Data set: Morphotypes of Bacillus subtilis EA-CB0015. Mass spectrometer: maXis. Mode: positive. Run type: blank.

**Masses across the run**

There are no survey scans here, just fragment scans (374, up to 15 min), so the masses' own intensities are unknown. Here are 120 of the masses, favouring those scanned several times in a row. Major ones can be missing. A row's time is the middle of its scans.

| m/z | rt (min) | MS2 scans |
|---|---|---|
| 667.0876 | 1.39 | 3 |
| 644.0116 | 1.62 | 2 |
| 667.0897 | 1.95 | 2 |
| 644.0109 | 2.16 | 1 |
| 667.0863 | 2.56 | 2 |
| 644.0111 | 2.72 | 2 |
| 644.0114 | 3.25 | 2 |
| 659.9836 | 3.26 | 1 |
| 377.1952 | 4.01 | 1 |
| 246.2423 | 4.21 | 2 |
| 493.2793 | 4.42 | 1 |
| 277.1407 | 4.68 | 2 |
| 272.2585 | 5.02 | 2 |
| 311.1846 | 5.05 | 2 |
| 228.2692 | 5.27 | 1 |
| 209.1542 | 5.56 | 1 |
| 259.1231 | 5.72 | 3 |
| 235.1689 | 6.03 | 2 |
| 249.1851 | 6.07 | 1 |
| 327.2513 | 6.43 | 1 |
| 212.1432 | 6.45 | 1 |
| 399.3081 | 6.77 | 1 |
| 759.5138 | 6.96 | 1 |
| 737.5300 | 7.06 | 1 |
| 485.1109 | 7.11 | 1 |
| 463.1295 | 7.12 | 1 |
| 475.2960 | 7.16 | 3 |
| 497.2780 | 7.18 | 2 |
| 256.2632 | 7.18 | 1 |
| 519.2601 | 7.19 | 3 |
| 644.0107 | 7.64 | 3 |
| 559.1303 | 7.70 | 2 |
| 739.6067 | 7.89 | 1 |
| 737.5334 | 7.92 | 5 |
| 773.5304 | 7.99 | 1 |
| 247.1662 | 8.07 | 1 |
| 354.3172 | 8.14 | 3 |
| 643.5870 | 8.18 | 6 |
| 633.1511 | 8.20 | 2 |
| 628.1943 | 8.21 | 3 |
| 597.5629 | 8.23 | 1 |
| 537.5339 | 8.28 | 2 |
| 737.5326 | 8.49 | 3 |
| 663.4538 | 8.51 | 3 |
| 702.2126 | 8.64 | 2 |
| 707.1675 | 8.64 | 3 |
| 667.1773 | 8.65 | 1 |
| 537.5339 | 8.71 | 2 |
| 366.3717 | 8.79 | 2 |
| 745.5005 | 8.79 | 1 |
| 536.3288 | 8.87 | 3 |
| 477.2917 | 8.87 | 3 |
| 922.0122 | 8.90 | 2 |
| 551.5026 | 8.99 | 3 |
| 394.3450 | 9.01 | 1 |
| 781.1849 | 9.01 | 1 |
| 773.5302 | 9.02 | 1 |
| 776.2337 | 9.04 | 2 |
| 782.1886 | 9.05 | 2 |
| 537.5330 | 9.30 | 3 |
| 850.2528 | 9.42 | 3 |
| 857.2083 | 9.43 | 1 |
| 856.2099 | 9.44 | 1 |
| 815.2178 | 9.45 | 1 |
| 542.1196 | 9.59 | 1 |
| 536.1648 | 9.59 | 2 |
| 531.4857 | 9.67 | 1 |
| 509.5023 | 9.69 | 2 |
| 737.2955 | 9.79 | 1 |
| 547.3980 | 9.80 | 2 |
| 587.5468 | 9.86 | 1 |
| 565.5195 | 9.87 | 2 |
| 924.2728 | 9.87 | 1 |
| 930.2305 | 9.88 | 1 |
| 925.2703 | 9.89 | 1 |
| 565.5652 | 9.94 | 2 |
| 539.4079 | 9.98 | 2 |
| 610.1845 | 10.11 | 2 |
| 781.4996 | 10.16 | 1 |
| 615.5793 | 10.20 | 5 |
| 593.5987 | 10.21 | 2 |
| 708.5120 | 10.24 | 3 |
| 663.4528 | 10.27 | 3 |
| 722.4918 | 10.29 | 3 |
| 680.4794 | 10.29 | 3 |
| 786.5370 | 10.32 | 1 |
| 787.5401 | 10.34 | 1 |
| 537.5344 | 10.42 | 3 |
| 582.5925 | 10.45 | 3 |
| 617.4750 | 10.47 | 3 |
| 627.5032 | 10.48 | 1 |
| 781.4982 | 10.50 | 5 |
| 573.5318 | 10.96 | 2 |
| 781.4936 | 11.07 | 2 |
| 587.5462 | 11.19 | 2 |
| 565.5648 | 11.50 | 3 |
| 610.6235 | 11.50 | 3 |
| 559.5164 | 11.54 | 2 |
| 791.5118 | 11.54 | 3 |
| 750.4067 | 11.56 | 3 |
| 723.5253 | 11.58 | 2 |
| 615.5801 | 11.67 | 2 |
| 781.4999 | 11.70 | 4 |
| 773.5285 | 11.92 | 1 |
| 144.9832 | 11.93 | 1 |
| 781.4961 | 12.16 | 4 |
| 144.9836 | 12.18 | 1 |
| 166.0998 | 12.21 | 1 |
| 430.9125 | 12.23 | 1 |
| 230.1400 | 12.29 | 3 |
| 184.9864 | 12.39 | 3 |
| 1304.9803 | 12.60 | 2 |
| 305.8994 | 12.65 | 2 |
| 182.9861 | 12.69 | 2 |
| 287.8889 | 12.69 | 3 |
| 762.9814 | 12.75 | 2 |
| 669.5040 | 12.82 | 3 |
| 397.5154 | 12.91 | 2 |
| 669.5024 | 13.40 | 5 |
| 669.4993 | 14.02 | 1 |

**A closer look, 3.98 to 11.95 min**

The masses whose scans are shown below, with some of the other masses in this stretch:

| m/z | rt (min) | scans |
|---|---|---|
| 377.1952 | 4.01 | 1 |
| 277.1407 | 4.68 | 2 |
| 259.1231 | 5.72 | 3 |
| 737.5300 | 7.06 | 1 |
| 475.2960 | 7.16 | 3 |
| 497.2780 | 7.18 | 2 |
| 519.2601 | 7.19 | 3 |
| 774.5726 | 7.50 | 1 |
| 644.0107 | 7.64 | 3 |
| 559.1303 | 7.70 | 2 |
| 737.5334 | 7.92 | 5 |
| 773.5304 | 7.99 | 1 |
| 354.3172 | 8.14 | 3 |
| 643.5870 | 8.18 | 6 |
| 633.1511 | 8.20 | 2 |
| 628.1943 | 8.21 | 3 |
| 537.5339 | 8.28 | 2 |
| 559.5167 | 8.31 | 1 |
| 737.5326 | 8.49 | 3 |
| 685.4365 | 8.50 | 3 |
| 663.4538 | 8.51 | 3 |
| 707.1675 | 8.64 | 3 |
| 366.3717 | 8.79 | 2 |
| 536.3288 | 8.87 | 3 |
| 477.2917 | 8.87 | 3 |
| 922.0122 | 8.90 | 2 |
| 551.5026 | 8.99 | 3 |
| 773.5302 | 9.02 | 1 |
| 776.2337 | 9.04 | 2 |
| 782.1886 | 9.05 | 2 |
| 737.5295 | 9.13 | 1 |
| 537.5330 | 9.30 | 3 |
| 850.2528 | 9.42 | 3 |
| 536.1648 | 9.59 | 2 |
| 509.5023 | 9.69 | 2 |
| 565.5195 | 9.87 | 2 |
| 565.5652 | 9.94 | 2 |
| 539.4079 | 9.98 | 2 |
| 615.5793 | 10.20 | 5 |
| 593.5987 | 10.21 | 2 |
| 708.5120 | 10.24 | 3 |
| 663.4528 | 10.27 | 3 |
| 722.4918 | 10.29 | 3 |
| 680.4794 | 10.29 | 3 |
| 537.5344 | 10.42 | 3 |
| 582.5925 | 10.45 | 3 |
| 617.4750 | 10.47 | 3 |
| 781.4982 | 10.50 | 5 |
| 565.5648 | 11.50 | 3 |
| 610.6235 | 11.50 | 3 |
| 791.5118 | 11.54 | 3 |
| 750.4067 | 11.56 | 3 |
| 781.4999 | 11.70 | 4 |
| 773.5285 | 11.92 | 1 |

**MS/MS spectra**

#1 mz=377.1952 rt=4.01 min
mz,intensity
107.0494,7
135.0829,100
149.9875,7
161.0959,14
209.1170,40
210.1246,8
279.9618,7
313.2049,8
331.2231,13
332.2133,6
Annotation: Likely Bisphenol A bis(2,3-dihydroxypropyl) ether, CC(C)(c1ccc(OCC(O)CO)cc1)c1ccc(OCC(O)CO)cc1 (C21H28O6, [M+H]+). Much of the strong signal is not assigned to this ion.

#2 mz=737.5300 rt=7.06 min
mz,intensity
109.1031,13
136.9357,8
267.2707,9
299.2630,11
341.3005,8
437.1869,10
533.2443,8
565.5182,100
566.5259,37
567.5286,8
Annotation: Likely formula C39H77O10P ([M+H]+, ion C39H78O10P+). Confidence 1.00. Likely class: Glycerophospholipids.
Peak formulas, by exact mass:
  565.5182 = C36H69O4+ loss of C3H9O6P
  267.2707 = C18H35O+

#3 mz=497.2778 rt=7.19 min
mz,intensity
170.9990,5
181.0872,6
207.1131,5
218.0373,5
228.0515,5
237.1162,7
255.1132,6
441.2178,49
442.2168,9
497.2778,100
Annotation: [M+Na]+ of C28H43O4P; best candidate, uncertain: bis(2,4-ditert-butylphenyl) hydrogen phosphate, CC(C)(C)c1ccc(OP(=O)(O)Oc2ccc(C(C)(C)C)cc2C(C)(C)C)c(C(C)(C)C)c1. Confidence 0.52. Likely class: Organic phosphoric acids and derivatives. This ion alone may not settle the call.
Peak formulas, by exact mass:
  497.2778 = C28H43NaO4P+ (precursor)
  441.2178 = C24H35NaO4P+ loss of C4H8

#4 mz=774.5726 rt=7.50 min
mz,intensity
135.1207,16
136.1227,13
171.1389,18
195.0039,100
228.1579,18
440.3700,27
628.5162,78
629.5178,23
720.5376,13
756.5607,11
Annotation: Tentative composition C42H80NO11+.

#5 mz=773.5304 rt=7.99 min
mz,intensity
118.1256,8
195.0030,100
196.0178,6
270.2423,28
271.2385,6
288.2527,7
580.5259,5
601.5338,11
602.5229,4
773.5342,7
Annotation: Likely formula C40H79O10P ([M+Na]+, ion C40H79NaO10P+). Confidence 0.79. Likely class: Glycerophospholipids.
Peak formulas, by exact mass:
  773.5342 = C40H79NaO10P+ (precursor)
  601.5338 = C36H74O4P+ loss of C4H5NaO6
  195.0030 = C3H9NaO6P+

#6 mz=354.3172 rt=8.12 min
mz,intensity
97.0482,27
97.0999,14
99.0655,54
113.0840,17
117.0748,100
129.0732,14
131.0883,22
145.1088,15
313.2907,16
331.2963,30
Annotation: By mass alone: 99.0655 C3H7N4+.

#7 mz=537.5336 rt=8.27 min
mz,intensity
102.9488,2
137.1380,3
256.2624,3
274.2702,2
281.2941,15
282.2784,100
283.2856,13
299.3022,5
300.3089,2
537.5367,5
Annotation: [M+H]+ of C34H68N2O2; a weak lead is N-[2-(hexadecanoylamino)ethyl]hexadecanamide, CCCCCCCCCCCCCCCC(=O)NCCNC(=O)CCCCCCCCCCCCCCC or something close to it. Confidence 0.69. Likely class: Fatty Acyls.
Peak formulas, by exact mass:
  537.5367 = C34H69N2O2+ (precursor)
  282.2784 = C18H36NO+
  281.2941 = C18H37N2+

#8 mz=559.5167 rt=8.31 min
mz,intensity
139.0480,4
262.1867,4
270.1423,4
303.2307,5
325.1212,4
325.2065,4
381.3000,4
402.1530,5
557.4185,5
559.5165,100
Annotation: Comes out with scan 7, and the two masses fit one molecule, C34H68N2O2, as [M+H]+ there and [M+Na]+ here. That would make the ion C34H68N2NaO2+.

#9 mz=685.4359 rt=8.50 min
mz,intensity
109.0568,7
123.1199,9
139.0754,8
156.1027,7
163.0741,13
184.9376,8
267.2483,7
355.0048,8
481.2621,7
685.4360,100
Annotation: Composition C42H63NaO4P+; not identified further. This ion alone may not settle the call.

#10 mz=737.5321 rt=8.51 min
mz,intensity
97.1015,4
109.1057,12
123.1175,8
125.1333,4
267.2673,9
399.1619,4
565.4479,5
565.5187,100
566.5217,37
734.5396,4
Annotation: Likely formula C39H77O10P ([M+H]+, ion C39H78O10P+). Confidence 0.91. Likely class: Glycerophospholipids.
Peak formulas, by exact mass:
  565.5187 = C36H69O4+ loss of C3H9O6P
  267.2673 = C18H35O+
  125.1333 = C9H17+
  123.1175 = C9H15+

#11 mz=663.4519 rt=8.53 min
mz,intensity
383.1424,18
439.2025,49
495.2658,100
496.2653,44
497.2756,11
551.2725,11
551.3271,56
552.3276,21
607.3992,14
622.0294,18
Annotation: Likely Tris(2,4-di-tert-butylphenyl)phosphate, CC(C)(C)c1ccc(OP(=O)(Oc2ccc(C(C)(C)C)cc2C(C)(C)C)Oc2ccc(C(C)(C)C)cc2C(C)(C)C)c(C(C)(C)C)c1 (C42H63O4P, [M+H]+). Confidence 0.80. Likely class: Organic phosphoric acids and derivatives.
Peak formulas, by exact mass:
  551.3271 = C34H48O4P+ loss of C8H16
  495.2658 = C30H40O4P+ loss of C12H24
  439.2025 = C26H32O4P+
  383.1424 = C22H24O4P+
Ranked candidates for C42H63O4P [M+H]+:
  Tris(2,4-di-tert-butylphenyl)phosphate, CC(C)(C)c1ccc(OP(=O)(Oc2ccc(C(C)(C)C)cc2C(C)(C)C)Oc2ccc(C(C)(C)C)cc2C(C)(C)C)c(C(C)(C)C)c1 (0.80)
  none of these (0.20)

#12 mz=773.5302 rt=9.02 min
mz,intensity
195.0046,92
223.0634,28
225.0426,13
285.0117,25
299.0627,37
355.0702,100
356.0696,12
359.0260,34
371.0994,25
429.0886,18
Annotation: Tentative composition C40H79NaO10P+. This scan alone may not settle the call.

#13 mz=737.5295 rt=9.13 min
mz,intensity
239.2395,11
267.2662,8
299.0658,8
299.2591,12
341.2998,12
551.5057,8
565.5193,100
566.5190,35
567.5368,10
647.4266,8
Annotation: Likely formula C39H77O10P ([M+H]+, ion C39H78O10P+). Confidence 0.75. Likely class: Glycerophospholipids.
Peak formulas, by exact mass:
  567.5368 = C36H71O4+ loss of C3H7O6P
  565.5193 = C36H69O4+ loss of C3H9O6P
  551.5057 = C35H67O4+ loss of C4H11O6P
  299.2591 = C18H35O3+
  239.2395 = C16H31O+

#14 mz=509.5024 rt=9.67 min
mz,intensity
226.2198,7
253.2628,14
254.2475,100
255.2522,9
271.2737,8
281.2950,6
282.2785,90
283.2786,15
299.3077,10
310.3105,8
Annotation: Likely formula C32H64N2O2 ([M+H]+, ion C32H65N2O2+). Confidence 0.93.
Peak formulas, by exact mass:
  310.3105 = C20H40NO+ loss of C12H25NO
  299.3077 = C18H39N2O+
  282.2785 = C18H36NO+
  281.2950 = C18H37N2+
  271.2737 = C16H35N2O+
  254.2475 = C16H32NO+
  253.2628 = C16H33N2+
Ranked candidates for C32H64N2O2 [M+H]+:
  N-[2-(tetradecanoylamino)ethyl]hexadecanamide, CCCCCCCCCCCCCCCC(=O)NCCNC(=O)CCCCCCCCCCCCC (0.50)
  none of these (0.50)

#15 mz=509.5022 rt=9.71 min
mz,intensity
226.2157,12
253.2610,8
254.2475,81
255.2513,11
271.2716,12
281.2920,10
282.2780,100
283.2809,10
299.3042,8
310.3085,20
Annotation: Likely formula C32H64N2O2 ([M+H]+, ion C32H65N2O2+). Confidence 0.93. Likely class: Fatty Acyls.
Peak formulas, by exact mass:
  310.3085 = C20H40NO+ loss of C12H25NO
  299.3042 = C18H39N2O+
  282.2780 = C18H36NO+
  254.2475 = C16H32NO+
  226.2157 = C14H28NO+
Ranked candidates for C32H64N2O2 [M+H]+:
  N-[2-(tetradecanoylamino)ethyl]hexadecanamide, CCCCCCCCCCCCCCCC(=O)NCCNC(=O)CCCCCCCCCCCCC (0.50)
  none of these (0.50)

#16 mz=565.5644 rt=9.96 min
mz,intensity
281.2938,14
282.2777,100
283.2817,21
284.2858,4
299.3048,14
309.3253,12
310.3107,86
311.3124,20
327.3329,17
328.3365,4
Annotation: Likely N-[2-(hexadecanoylamino)ethyl]octadecanamide, CCCCCCCCCCCCCCCCCC(=O)NCCNC(=O)CCCCCCCCCCCCCCC or a close isomer (C36H72N2O2, [M+H]+). Confidence 0.73. Likely class: Fatty Acyls.
Peak formulas, by exact mass:
  310.3107 = C20H40NO+
  309.3253 = C20H41N2+
  299.3048 = C18H39N2O+
  282.2777 = C18H36NO+
  281.2938 = C18H37N2+

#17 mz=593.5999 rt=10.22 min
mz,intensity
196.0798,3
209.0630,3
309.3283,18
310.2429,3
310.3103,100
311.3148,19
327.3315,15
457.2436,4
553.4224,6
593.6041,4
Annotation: Tentative composition C38H77N2O2+. The call may need more than this one scan. Confidence 0.62.
Peak formulas, by exact mass:
  593.6041 = C38H77N2O2+ (precursor)
  310.3103 = C20H40NO+
  309.3283 = C20H41N2+
Ranked candidates for C38H76N2O2 [M+H]+:
  CCCCCCCCCCCCCCCCCC(=O)NCCNC(=O)CCCCCCCCCCCCCCCCC (0.39)
  none of these (0.61)

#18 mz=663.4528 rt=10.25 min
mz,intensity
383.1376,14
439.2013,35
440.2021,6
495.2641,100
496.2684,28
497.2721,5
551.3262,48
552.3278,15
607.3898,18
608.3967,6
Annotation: Putatively Tris(2,4-di-tert-butylphenyl)phosphate (C42H63O4P, [M+H]+): c1(C(C)(C)C)cc(C(C)(C)C)ccc1OP(=O)(Oc1ccc(C(C)(C)C)cc1C(C)(C)C)Oc1ccc(C(C)(C)C)cc1C(C)(C)C. (Organic acids and derivatives > Organic phosphoric acids and derivatives).
Peak formulas, by exact mass:
  607.3898 = C38H56O4P+ loss of C4H8
  551.3262 = C34H48O4P+ loss of C8H16
  495.2641 = C30H40O4P+ loss of C12H24
  439.2013 = C26H32O4P+

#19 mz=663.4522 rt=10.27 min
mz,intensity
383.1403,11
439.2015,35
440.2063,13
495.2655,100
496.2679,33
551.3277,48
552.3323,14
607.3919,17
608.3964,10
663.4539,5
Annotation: Neutral formula C42H63O4P ([M+H]+); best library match Tris(2,4-di-tert-butylphenyl)phosphate, SMILES CC(C)(C)c1ccc(OP(=O)(Oc2ccc(C(C)(C)C)cc2C(C)(C)C)Oc2ccc(C(C)(C)C)cc2C(C)(C)C)c(C(C)(C)C)c1. Belongs to Organic phosphoric acids and derivatives.
Peak formulas, by exact mass:
  663.4539 = C42H64O4P+ (precursor)
  607.3919 = C38H56O4P+ loss of C4H8
  551.3277 = C34H48O4P+ loss of C8H16
  495.2655 = C30H40O4P+ loss of C12H24
  439.2015 = C26H32O4P+
  383.1403 = C22H24O4P+

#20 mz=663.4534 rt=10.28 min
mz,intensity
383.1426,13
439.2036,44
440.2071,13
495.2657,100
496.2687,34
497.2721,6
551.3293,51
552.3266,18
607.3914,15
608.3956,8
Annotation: C42H63O4P, seen as [M+H]+. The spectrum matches Tris(2,4-di-tert-butylphenyl)phosphate, CC(C)(C)c1ccc(OP(=O)(Oc2ccc(C(C)(C)C)cc2C(C)(C)C)Oc2ccc(C(C)(C)C)cc2C(C)(C)C)c(C(C)(C)C)c1 (MSI level 2).
Peak formulas, by exact mass:
  607.3914 = C38H56O4P+ loss of C4H8
  551.3293 = C34H48O4P+ loss of C8H16
  495.2657 = C30H40O4P+ loss of C12H24
  439.2036 = C26H32O4P+
  383.1426 = C22H24O4P+

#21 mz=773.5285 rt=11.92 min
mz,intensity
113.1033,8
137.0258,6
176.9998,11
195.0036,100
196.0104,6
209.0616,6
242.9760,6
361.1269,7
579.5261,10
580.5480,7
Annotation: Likely formula C40H79O10P ([M+Na]+, ion C40H79NaO10P+). Confidence 0.75. Likely class: Glycerophospholipids.
Peak formulas, by exact mass:
  209.0616 = C14H9O2+
  195.0036 = C3H9NaO6P+

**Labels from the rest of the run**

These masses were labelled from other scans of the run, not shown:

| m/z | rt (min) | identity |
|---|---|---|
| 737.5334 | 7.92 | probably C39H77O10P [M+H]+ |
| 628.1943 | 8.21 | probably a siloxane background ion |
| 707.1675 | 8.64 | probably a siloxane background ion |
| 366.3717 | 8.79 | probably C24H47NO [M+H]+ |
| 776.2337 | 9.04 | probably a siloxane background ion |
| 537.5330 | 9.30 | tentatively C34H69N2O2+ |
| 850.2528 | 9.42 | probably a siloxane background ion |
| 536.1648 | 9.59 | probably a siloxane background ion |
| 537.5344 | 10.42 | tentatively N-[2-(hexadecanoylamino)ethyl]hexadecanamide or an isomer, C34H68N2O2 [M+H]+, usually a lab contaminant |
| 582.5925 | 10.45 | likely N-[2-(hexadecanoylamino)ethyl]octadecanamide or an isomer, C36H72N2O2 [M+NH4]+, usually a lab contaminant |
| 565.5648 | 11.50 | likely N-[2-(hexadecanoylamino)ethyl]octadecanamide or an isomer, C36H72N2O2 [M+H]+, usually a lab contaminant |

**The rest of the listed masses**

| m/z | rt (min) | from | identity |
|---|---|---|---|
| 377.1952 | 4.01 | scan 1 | likely Bisphenol A bis(2,3-dihydroxypropyl) ether, C21H28O6 [M+H]+ (the spectrum may be mixed), usually a lab contaminant |
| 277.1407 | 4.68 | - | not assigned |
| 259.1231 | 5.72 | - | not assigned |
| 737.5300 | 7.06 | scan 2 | probably C39H77O10P [M+H]+ |
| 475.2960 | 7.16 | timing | probably [M+H]+ of the molecule that gives 497.2780 (C28H43O4P), usually a lab contaminant |
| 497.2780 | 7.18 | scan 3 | tentatively bis(2,4-ditert-butylphenyl) hydrogen phosphate, C28H43O4P [M+Na]+, usually a lab contaminant |
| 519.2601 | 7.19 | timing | probably [M+2Na-H]+ of the molecule that gives 497.2780 (C28H43O4P), usually a lab contaminant |
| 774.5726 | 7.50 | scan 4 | tentatively C42H80NO11+ |
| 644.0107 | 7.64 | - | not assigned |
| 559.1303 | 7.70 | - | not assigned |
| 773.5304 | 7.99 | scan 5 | probably C40H79O10P [M+Na]+ |
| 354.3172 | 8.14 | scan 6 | not assigned |
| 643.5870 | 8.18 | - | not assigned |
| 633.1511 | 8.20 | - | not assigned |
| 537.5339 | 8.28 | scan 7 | tentatively N-[2-(hexadecanoylamino)ethyl]hexadecanamide or an isomer, C34H68N2O2 [M+H]+, usually a lab contaminant |
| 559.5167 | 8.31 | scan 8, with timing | probably [M+Na]+ of the molecule that gives 537.5339 (tentatively N-[2-(hexadecanoylamino)ethyl]hexadecanamide or an isomer), usually a lab contaminant |
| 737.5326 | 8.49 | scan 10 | probably C39H77O10P [M+H]+ |
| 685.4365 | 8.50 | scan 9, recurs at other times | probably C42H63NaO4P+ (perhaps background, or a peak's tail) |
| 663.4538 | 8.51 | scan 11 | likely Tris(2,4-di-tert-butylphenyl)phosphate, C42H63O4P [M+H]+, usually a lab contaminant |
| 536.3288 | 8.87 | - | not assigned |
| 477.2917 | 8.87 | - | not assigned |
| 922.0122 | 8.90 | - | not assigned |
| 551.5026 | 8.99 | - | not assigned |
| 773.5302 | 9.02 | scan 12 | tentatively C40H79NaO10P+ |
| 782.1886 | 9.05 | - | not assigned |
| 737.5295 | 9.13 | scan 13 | probably C39H77O10P [M+H]+ |
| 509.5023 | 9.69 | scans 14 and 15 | probably C32H64N2O2 [M+H]+ |
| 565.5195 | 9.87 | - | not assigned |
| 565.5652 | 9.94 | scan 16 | likely N-[2-(hexadecanoylamino)ethyl]octadecanamide or an isomer, C36H72N2O2 [M+H]+, usually a lab contaminant |
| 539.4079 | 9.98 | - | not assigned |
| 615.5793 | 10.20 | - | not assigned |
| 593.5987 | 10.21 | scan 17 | tentatively C38H77N2O2+ |
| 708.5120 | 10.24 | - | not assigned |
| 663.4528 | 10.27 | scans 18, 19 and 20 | putatively Tris(2,4-di-tert-butylphenyl)phosphate, C42H63O4P [M+H]+, usually a lab contaminant |
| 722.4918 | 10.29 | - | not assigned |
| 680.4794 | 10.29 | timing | probably [M+NH4]+ of the molecule that gives 663.4528 (putatively Tris(2,4-di-tert-butylphenyl)phosphate), usually a lab contaminant |
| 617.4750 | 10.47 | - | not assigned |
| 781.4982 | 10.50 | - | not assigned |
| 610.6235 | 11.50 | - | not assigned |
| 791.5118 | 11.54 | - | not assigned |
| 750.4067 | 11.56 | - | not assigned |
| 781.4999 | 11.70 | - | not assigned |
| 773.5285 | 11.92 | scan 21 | probably C40H79O10P [M+Na]+ |

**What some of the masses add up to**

- At 7.18 min, 3 masses probably come from one molecule, tentatively bis(2,4-ditert-butylphenyl) hydrogen phosphate (C28H43O4P), usually a lab contaminant: 497.2780 [M+Na]+, 475.2960 [M+H]+ and 519.2601 [M+2Na-H]+.
- At 8.28 min, 2 masses probably come from one molecule, tentatively N-[2-(hexadecanoylamino)ethyl]hexadecanamide or an isomer (C34H68N2O2), usually a lab contaminant: 537.5339 [M+H]+ and 559.5167 [M+Na]+.
- At 10.27 min, 2 masses probably come from one molecule, putatively Tris(2,4-di-tert-butylphenyl)phosphate (C42H63O4P), usually a lab contaminant: 663.4528 [M+H]+ and 680.4794 [M+NH4]+.